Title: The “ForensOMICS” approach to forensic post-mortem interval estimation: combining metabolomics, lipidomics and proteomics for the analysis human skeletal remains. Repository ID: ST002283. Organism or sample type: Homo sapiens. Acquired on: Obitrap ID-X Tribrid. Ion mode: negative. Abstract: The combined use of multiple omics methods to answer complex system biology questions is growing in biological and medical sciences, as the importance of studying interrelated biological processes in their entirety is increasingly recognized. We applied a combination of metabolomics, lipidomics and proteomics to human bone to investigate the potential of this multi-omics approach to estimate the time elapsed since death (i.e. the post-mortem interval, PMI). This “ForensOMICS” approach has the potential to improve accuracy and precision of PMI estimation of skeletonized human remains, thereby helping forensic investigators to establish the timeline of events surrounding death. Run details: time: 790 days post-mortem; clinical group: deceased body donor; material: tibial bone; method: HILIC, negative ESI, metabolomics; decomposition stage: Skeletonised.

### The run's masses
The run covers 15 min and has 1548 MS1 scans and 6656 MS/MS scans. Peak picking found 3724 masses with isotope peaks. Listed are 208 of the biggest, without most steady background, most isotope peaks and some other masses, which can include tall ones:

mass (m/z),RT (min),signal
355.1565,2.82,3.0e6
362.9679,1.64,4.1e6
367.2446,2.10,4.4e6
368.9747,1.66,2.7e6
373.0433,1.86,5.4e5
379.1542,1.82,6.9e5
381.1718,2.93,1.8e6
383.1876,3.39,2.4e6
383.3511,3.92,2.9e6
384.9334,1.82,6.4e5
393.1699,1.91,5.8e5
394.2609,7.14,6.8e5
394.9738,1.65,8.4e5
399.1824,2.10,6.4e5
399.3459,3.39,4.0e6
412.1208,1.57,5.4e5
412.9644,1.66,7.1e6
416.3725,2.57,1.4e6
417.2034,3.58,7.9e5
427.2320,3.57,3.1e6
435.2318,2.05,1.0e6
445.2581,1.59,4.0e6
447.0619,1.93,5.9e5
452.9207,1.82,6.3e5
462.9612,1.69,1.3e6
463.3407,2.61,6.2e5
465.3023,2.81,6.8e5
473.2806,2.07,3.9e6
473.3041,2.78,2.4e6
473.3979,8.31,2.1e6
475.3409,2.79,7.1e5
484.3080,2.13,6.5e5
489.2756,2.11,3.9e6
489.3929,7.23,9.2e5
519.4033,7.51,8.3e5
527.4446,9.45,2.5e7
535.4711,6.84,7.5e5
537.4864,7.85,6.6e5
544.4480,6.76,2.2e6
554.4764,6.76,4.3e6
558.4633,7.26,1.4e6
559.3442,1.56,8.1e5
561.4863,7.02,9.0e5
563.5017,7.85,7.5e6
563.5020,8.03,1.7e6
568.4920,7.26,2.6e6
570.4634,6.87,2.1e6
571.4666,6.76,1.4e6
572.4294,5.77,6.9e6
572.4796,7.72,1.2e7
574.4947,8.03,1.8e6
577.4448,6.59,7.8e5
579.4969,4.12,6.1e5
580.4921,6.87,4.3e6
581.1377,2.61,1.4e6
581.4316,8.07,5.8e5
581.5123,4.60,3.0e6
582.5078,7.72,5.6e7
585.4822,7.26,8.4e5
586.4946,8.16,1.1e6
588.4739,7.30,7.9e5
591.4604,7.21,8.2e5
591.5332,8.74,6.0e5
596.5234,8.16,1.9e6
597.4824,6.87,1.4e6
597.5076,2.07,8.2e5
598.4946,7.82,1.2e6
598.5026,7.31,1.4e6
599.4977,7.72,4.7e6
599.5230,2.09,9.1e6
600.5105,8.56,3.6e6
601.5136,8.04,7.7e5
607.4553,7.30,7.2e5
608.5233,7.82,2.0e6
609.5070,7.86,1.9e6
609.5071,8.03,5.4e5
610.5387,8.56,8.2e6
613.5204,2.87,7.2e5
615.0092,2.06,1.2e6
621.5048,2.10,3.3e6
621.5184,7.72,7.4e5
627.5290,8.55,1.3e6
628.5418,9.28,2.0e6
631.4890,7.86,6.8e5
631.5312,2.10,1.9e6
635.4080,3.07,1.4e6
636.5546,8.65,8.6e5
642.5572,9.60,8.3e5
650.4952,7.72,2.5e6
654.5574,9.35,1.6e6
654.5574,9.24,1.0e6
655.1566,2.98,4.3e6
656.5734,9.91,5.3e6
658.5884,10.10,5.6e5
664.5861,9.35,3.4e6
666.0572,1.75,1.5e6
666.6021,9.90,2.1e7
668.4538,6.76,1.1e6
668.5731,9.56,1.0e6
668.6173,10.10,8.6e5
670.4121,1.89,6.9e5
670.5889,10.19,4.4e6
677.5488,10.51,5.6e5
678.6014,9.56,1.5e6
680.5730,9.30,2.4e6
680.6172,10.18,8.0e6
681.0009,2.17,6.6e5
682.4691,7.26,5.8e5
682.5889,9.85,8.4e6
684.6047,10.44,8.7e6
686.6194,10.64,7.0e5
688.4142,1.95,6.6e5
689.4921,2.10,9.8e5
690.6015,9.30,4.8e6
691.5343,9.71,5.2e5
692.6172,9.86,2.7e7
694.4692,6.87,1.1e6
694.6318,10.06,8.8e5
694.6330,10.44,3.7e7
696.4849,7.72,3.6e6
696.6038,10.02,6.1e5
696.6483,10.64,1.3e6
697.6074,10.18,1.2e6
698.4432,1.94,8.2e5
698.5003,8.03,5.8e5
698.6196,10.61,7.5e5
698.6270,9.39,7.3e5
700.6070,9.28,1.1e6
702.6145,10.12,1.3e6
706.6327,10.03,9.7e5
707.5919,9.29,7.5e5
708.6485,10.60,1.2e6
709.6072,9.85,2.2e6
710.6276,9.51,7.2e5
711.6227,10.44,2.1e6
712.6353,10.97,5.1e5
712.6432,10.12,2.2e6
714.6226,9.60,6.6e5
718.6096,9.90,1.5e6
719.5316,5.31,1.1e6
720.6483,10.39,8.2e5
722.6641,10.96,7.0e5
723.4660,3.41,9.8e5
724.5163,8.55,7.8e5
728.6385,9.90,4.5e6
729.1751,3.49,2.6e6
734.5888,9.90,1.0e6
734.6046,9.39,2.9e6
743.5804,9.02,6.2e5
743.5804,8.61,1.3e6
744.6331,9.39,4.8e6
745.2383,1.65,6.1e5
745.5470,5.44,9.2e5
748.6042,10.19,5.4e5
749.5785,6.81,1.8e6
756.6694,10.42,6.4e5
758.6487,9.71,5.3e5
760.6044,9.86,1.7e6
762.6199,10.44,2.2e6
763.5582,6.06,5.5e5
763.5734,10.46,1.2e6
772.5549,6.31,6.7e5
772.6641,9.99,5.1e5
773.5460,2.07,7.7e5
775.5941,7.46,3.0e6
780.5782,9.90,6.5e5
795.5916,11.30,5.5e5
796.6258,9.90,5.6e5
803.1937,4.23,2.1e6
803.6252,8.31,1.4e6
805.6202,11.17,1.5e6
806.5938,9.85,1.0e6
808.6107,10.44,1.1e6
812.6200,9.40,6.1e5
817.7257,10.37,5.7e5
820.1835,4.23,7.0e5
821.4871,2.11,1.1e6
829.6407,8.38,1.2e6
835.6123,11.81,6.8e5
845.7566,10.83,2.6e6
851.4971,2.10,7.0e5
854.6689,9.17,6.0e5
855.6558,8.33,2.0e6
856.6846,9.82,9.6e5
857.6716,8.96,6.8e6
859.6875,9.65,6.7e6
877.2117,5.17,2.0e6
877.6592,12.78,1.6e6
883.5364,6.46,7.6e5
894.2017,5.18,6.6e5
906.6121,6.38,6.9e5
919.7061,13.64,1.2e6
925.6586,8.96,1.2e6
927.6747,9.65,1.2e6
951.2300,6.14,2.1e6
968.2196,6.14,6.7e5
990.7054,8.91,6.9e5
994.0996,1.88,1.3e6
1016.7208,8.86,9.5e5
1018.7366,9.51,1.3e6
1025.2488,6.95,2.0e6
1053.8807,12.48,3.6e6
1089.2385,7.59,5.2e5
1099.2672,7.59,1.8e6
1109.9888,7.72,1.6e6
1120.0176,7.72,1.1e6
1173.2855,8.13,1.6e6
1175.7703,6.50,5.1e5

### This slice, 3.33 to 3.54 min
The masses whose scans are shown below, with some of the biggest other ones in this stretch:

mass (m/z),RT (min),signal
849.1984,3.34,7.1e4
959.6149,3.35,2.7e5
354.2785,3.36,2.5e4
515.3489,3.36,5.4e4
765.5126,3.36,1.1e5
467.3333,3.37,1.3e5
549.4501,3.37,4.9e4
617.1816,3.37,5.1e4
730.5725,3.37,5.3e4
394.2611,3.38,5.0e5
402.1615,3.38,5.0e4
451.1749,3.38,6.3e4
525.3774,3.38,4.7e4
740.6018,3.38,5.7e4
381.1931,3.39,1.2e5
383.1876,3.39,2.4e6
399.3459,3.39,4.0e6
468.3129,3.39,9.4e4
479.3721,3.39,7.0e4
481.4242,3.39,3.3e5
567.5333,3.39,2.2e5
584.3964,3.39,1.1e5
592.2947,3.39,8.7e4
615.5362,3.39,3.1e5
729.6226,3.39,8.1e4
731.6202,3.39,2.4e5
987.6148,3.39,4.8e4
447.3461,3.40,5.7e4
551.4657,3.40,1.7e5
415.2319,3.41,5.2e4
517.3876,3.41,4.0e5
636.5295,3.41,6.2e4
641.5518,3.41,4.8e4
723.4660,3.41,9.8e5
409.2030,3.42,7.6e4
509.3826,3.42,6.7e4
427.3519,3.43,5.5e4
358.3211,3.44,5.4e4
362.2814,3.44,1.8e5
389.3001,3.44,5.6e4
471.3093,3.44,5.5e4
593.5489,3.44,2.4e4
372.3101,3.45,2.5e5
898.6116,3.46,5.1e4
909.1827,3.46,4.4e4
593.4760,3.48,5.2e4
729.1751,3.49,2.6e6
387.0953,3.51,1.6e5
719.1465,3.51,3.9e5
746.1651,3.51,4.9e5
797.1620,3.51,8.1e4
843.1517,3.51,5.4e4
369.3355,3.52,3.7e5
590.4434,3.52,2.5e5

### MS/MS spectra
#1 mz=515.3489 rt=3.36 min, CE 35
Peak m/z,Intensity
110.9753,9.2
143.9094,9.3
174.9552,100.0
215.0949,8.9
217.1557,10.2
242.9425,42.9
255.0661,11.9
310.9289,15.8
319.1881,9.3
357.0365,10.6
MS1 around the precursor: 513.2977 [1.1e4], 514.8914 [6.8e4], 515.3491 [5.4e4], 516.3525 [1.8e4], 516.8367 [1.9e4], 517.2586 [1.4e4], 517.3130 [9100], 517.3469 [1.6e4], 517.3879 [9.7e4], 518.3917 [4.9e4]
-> Ion formula probably C29H52ClO5-. This ion alone may not settle the call. Some main peaks are unassigned, so the spectrum may be mixed. The spectrum may be mixed.

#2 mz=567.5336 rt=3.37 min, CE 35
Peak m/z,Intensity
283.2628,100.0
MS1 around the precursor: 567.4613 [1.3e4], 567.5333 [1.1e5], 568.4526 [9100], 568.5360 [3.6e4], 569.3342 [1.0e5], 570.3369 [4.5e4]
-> Ion formula probably C36H71O4-. Confidence 0.86.
Annotated peaks:
283.2628: C18H35O2-

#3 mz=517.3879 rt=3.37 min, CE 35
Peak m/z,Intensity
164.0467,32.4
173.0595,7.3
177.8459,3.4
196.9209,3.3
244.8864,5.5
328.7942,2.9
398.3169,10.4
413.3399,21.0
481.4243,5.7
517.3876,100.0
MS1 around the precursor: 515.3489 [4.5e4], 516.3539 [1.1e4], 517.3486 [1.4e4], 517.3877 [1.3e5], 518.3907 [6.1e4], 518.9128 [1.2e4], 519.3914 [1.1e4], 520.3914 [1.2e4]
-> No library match. Formula candidates: C32H53O5-, score 0.41.

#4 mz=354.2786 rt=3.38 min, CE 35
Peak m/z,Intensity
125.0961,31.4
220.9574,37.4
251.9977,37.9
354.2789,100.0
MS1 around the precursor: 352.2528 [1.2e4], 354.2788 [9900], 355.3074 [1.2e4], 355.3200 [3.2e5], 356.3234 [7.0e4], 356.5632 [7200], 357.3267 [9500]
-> Ion formula probably C24H36NO-. This ion alone may not settle the call.

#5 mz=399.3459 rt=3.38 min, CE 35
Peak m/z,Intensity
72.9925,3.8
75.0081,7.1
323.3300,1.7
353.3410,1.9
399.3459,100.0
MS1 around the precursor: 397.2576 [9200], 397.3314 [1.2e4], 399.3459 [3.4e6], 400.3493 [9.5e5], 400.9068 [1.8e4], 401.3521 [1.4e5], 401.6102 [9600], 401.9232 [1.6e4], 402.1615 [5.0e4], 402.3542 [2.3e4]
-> The ion is C24H47O4-. Confidence 0.96.
Annotated peaks:
72.9925: C2HO3-
75.0081: C2H3O3-
323.3300: C22H43O- loss of C2H4O3
353.3410: C23H45O2- loss of CH2O2
399.3459: C24H47O4- precursor

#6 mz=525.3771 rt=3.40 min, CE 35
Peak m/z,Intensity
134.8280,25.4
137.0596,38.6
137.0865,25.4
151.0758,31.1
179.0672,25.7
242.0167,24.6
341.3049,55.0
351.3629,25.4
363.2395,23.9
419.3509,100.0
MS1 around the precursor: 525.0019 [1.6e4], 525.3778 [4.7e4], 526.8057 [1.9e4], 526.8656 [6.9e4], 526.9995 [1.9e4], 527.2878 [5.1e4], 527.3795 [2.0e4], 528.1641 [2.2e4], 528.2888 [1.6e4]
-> The ion is C30H53O7-. A better scan would help confirm this. Confidence 0.97.
Annotated peaks:
137.0596: C8H9O2-
151.0758: C9H11O2-
341.3049: C21H41O3-
351.3629: C24H47O-
363.2395: C18H35O7-
419.3509: C27H47O3-

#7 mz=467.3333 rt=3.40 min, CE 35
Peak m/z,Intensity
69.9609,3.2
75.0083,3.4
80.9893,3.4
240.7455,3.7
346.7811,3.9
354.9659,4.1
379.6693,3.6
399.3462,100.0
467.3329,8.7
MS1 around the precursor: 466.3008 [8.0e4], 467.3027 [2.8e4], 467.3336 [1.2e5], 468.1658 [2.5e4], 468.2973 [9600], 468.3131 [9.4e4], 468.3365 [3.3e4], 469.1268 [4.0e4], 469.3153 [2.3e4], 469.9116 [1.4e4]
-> [M-H+HCOONa]- of C24H48O4; a weak lead is 2,3-dihydroxytetracosanoic acid, CCCCCCCCCCCCCCCCCCCCCC(O)C(O)C(=O)O or something close to it. This ion alone may not settle the call. Confidence 0.50.
Annotated peaks:
399.3462: C24H47O4- loss of CHNaO2
467.3329: C25H48NaO6- precursor

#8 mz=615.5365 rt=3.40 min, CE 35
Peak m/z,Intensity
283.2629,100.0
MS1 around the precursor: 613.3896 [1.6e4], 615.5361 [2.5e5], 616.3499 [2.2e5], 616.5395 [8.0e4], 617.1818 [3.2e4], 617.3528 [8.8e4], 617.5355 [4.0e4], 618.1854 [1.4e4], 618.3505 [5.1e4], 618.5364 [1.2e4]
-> The ion is C40H71O4-. A better scan would help confirm this. Confidence 0.92.
Annotated peaks:
283.2629: C18H35O2-

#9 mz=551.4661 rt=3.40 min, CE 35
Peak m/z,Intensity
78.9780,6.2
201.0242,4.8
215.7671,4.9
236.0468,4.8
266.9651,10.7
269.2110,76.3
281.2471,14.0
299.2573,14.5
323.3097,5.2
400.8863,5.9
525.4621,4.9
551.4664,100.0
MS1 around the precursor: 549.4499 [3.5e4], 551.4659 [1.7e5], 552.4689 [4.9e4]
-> C34H63O5-; most likely C34H64O5 as [M-H]-. No structure assigned. Confidence 0.92. Likely class: Fatty Acyls.
Annotated peaks:
269.2110: C16H29O3-
281.2471: C18H33O2-
299.2573: C18H35O3-
551.4664: C34H63O5- precursor
Possible structures for C34H64O5 [M-H]- (probability):
0.06 CCCCCCCC(CCCCCCCCCC(=O)O)OC(=O)CCCCCCCC=CCCCCCCO (in silico)
0.05 CCCCCCCCCC(CCCCCCCC(=O)O)OC(=O)CCCCCCCC=CCCCCCCO (in silico)
0.89 none of these

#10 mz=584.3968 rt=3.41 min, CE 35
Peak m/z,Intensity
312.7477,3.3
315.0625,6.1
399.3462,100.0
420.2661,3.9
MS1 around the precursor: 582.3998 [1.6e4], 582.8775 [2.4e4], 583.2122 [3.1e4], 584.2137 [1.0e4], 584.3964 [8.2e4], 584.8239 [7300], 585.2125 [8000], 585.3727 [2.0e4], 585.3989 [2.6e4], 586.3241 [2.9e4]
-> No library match. Formula candidates: C35H54NO6-, score 0.25.

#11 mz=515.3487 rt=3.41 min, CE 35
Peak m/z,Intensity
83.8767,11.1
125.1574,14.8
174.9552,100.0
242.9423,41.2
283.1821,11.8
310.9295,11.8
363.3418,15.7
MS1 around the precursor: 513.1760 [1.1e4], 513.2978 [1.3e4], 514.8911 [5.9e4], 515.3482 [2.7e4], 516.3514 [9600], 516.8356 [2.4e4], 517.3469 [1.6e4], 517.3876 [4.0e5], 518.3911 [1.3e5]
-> Elutes with scan 6, and together they fit one molecule, C29H52O5, as [M+HCOO]- there and [M+Cl]- here. The ion is then C29H52ClO5-.

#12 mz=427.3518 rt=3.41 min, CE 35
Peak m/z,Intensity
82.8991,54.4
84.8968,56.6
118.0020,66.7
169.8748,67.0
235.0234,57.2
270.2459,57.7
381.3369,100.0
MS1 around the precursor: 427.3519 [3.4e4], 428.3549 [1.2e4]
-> Ion formula probably C24H47N2O4-. A better scan would help confirm this. Some main peaks are unassigned, so the spectrum may be mixed.

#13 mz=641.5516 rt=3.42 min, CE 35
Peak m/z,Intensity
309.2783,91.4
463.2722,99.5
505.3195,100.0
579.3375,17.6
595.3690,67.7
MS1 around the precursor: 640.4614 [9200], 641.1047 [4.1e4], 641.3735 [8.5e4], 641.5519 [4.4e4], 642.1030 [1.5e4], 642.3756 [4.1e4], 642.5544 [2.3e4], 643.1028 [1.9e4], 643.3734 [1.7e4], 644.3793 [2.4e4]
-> The ion is C42H73O4-. A better scan would help confirm this. Some main peaks are unassigned, so the spectrum may be mixed. The spectrum may be mixed.

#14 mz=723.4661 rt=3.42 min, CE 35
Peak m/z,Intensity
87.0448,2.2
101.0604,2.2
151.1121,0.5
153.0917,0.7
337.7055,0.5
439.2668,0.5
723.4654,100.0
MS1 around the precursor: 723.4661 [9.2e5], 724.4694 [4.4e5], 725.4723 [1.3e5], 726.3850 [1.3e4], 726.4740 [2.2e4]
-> [M-H]- of C40H68O11; best candidate, uncertain: Nigericin, COC1CC(CC2CCC(C)C(C(C)C(=O)O)O2)OC2(OC(C)(C3CCC(C)(C4OC(C5OC(O)(CO)C(C)CC5C)CC4C)O3)CC2C)C1C. Confidence 0.57.
Annotated peaks:
87.0448: C4H7O2-
101.0604: C5H9O2-
151.1121: C10H15O-
153.0917: C9H13O2-
439.2668: C24H39O7-
723.4654: C40H67O11- precursor
Possible structures for C40H68O11 [M-H]- (probability):
0.57 Nigericin, COC1CC(CC2CCC(C)C(C(C)C(=O)O)O2)OC2(OC(C)(C3CCC(C)(C4OC(C5OC(O)(CO)C(C)CC5C)CC4C)O3)CC2C)C1C
0.12 CC1CC(C)C(O)(CO)OC1C1CC(C)C(C2(C)CCC(C3(C)CC(C)C4(OC(CC5CCC(C)C(C(C)C(=O)O)O5)CC(CO)C4C)O3)O2)O1
0.10 Abierixin, COC1CC(CC(O)CCC(C)C=C(C)C(=O)O)OC2(OC(C)(C3CCC(C)(C4OC(C5OC(O)(CO)C(C)CC5C)CC4C)O3)CC2C)C1C
0.04 COC1CC(CC2CCC(C)C(C(C)C(=O)O)O2)OC2(OC(C)(C(O)=CCC(C)C(O)=C(C)CCC3OC(O)(CO)C(C)CC3C)CC2C)C1C
0.17 none of these

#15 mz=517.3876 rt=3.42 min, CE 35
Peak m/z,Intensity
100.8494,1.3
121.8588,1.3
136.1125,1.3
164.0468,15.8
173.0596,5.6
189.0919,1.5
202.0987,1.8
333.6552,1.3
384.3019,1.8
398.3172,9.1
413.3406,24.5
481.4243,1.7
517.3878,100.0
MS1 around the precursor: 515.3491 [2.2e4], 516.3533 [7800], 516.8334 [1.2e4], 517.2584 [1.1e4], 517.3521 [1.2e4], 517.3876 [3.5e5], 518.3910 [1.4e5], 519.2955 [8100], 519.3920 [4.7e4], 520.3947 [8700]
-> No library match. Formula candidates: C32H53O5-, score 0.49.

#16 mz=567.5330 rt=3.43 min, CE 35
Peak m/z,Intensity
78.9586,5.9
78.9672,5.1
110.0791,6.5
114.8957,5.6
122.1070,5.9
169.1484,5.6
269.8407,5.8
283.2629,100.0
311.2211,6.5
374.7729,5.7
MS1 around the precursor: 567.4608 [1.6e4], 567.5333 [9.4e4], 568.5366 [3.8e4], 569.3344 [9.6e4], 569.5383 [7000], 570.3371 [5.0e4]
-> Ion formula probably C36H71O4-. Confidence 0.54.
Annotated peaks:
283.2629: C18H35O2-

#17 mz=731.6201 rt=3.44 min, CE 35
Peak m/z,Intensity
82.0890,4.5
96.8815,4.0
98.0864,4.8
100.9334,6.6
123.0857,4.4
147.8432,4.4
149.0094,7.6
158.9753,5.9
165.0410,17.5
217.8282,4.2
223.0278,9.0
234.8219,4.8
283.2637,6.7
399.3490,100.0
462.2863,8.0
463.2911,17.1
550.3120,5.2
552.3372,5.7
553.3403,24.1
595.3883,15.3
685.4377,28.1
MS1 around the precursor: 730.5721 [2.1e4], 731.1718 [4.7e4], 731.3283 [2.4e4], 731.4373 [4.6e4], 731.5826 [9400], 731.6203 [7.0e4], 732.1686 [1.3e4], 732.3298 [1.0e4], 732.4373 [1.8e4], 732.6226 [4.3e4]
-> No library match. Formula candidates: C46H83O6-, score 0.10. The spectrum may be mixed.

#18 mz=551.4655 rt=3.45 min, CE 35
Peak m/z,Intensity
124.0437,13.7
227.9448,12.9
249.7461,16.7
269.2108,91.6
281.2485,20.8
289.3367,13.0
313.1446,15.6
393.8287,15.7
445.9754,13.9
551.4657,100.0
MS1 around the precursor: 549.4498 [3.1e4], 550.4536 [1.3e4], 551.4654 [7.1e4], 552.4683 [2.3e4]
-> The ion is C34H63O5-. Confidence 0.94. Likely class: Fatty Acyls. A better scan would help confirm this.
Annotated peaks:
269.2108: C16H29O3-
281.2485: C18H33O2-
551.4657: C34H63O5- precursor

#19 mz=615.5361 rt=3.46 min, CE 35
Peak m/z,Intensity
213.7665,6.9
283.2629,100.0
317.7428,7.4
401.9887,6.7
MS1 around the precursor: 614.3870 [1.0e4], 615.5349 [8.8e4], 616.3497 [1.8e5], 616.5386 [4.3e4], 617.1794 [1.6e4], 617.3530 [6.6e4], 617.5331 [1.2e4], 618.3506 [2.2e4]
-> Ion formula probably C40H71O4-. Confidence 0.73.
Annotated peaks:
283.2629: C18H35O2-

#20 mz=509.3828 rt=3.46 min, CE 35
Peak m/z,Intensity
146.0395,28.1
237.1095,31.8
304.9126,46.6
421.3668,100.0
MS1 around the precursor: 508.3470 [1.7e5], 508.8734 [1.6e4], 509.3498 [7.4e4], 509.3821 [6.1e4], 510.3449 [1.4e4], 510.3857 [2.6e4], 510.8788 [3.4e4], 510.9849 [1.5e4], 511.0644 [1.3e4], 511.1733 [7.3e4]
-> The ion is C30H53O6-. A better scan would help confirm this. Some main peaks are unassigned, so the spectrum may be mixed. The spectrum may be mixed.

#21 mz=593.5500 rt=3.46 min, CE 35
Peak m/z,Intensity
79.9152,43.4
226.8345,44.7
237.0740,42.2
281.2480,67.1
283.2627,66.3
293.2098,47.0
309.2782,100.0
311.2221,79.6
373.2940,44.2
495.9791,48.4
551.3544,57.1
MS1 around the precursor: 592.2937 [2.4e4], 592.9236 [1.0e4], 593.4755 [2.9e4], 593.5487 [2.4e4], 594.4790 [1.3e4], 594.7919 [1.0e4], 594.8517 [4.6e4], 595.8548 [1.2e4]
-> Ion formula probably C38H73O4-. Confidence 0.80. The spectrum may be mixed.
Annotated peaks:
281.2480: C18H33O2-
283.2627: C18H35O2-
293.2098: C18H29O3-
309.2782: C20H37O2-
311.2221: C18H31O4-
Possible structures for C38H74O4 [M-H]- (probability):
0.10 4-octadecanoyloxyicosanoic acid, CCCCCCCCCCCCCCCCCC(=O)OC(CCCCCCCCCCCCCCCC)CCC(=O)O
0.07 9-octadecanoyloxyicosanoic acid, CCCCCCCCCCCCCCCCCC(=O)OC(CCCCCCCCCCC)CCCCCCCC(=O)O
0.07 14-octadecanoyloxyicosanoic acid, CCCCCCCCCCCCCCCCCC(=O)OC(CCCCCC)CCCCCCCCCCCCC(=O)O
0.06 15-octadecanoyloxyicosanoic acid, CCCCCCCCCCCCCCCCCC(=O)OC(CCCCC)CCCCCCCCCCCCCC(=O)O
0.06 13-octadecanoyloxyicosanoic acid, CCCCCCCCCCCCCCCCCC(=O)OC(CCCCCCC)CCCCCCCCCCCC(=O)O
0.64 none of these

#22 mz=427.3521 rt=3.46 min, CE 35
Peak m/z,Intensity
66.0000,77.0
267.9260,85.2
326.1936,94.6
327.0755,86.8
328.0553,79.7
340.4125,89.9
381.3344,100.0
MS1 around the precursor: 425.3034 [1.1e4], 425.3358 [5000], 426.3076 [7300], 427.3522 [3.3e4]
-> Ion formula probably C24H47N2O4-. A better scan would help confirm this. Some main peaks are unassigned, so the spectrum may be mixed.

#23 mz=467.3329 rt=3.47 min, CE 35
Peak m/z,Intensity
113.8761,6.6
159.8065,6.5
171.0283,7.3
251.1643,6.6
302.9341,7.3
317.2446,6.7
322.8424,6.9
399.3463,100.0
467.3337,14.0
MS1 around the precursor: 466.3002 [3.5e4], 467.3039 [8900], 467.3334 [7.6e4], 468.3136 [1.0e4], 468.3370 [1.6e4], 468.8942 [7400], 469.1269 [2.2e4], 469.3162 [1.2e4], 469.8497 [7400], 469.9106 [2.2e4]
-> Ion formula probably C25H48NaO6-. This ion alone may not settle the call. Confidence 0.56.
Annotated peaks:
317.2446: C19H34NaO2-
399.3463: C24H47O4- loss of CHNaO2
467.3337: C25H48NaO6- precursor

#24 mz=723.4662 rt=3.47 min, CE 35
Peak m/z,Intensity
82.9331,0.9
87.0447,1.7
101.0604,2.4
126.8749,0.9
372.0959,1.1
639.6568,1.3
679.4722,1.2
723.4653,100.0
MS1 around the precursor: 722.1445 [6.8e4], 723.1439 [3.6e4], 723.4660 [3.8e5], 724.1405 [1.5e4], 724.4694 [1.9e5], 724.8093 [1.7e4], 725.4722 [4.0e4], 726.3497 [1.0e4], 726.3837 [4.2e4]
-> [M-H]- of C40H68O11; a weak lead is Nigericin, COC1CC(CC2CCC(C)C(C(C)C(=O)O)O2)OC2(OC(C)(C3CCC(C)(C4OC(C5OC(O)(CO)C(C)CC5C)CC4C)O3)CC2C)C1C or something close to it. Confidence 0.68.
Annotated peaks:
87.0447: C4H7O2-
101.0604: C5H9O2-
679.4722: C39H67O9- loss of CO2
723.4653: C40H67O11- precursor
Possible structures for C40H68O11 [M-H]- (probability):
0.49 Nigericin, COC1CC(CC2CCC(C)C(C(C)C(=O)O)O2)OC2(OC(C)(C3CCC(C)(C4OC(C5OC(O)(CO)C(C)CC5C)CC4C)O3)CC2C)C1C
0.08 Abierixin, COC1CC(CC(O)CCC(C)C=C(C)C(=O)O)OC2(OC(C)(C3CCC(C)(C4OC(C5OC(O)(CO)C(C)CC5C)CC4C)O3)CC2C)C1C
0.06 CC1CC(C)C(O)(CO)OC1C1CC(C)C(C2(C)CCC(C3(C)CC(C)C4(OC(CC5CCC(C)C(C(C)C(=O)O)O5)CC(CO)C4C)O3)O2)O1
0.37 none of these

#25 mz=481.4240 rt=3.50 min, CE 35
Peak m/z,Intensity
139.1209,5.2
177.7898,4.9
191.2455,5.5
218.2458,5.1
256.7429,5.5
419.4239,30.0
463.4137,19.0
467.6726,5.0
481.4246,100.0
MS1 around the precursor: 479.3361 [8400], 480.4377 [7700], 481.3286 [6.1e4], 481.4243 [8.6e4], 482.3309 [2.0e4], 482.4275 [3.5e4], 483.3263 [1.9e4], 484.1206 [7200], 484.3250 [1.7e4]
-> Ion formula probably C30H57O4-. Confidence 0.67.
Annotated peaks:
419.4239: C29H55O- loss of CH2O3
463.4137: C30H55O3- loss of H2O
481.4246: C30H57O4- precursor
Possible structures for C30H58O4 [M-H]- (probability):
0.23 Equisetolic acid, O=C(O)CCCCCCCCCCCCCCCCCCCCCCCCCCCCC(=O)O
0.10 2-ethyl-2,3-dihexylhexadecanedioic acid, CCCCCCC(CCCCCCCCCCCCC(=O)O)C(CC)(CCCCCC)C(=O)O
0.09 13,14-Dimethyloctacosanedioic acid, CC(CCCCCCCCCCCCCC(=O)O)C(C)CCCCCCCCCCCC(=O)O
0.58 none of these

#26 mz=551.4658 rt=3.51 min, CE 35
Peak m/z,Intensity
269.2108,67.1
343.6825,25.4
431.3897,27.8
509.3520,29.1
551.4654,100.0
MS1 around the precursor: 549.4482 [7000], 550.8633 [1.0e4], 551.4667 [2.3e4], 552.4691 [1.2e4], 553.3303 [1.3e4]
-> Ion formula probably C34H63O5-. Confidence 0.56.
Annotated peaks:
269.2108: C16H29O3-
431.3897: C29H51O2-
551.4654: C34H63O5- precursor

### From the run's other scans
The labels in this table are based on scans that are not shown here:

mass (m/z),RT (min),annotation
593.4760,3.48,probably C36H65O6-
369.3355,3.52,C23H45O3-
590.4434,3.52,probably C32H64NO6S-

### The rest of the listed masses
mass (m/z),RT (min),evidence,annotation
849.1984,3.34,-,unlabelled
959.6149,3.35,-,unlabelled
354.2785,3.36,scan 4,tentatively C24H36NO-
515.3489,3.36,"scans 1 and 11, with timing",probably [M+Cl]- of the molecule that gives 525.3774 (C29H52O5)
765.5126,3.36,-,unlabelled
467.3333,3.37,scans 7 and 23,"tentatively 2,3-dihydroxytetracosanoic acid or an isomer, C24H48O4 [M-H+HCOONa]-"
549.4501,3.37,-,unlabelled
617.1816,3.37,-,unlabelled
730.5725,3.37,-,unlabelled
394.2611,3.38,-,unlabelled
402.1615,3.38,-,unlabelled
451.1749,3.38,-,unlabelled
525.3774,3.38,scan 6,"probably C30H53O7-, which with 479.3721 and 515.3489 fits [M+HCOO]- of C29H52O5"
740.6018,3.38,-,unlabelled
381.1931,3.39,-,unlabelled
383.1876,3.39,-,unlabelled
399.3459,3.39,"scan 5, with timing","probably [M-H]- of the molecule that gives 467.3333 (tentatively 2,3-dihydroxytetracosanoic acid or an isomer)"
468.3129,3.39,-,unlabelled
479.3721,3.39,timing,probably [M-H]- of the molecule that gives 525.3774 (C29H52O5)
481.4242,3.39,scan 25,tentatively C30H57O4-
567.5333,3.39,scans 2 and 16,tentatively C36H71O4-
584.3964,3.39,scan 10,unlabelled
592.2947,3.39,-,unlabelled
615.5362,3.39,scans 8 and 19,probably C40H71O4-
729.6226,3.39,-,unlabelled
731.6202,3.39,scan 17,unlabelled
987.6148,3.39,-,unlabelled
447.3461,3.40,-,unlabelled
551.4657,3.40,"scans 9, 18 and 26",probably C34H64O5 [M-H]-
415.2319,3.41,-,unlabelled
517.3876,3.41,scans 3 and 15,unlabelled
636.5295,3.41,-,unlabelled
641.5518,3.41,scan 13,probably C42H73O4- (the spectrum may be mixed)
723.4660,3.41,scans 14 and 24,"tentatively Nigericin, C40H68O11 [M-H]-"
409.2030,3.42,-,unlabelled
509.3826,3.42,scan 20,probably C30H53O6- (the spectrum may be mixed)
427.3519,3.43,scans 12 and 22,tentatively C24H47N2O4- (the spectrum may be mixed)
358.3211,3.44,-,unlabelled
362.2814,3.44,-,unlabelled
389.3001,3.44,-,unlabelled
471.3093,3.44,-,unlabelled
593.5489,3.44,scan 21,tentatively C38H73O4- (the spectrum may be mixed)
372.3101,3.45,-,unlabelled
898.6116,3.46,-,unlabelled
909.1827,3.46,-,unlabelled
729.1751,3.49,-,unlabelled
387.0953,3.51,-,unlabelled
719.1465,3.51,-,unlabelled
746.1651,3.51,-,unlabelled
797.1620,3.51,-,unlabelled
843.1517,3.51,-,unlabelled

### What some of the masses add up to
- At 3.37 min, 2 masses probably come from one molecule, tentatively 2,3-dihydroxytetracosanoic acid or an isomer (C24H48O4): 467.3333 [M-H+HCOONa]- and 399.3459 [M-H]-.
- At 3.38 min, 3 masses probably come from one molecule, C29H52O5: 525.3774 [M+HCOO]-, 479.3721 [M-H]- and 515.3489 [M+Cl]-.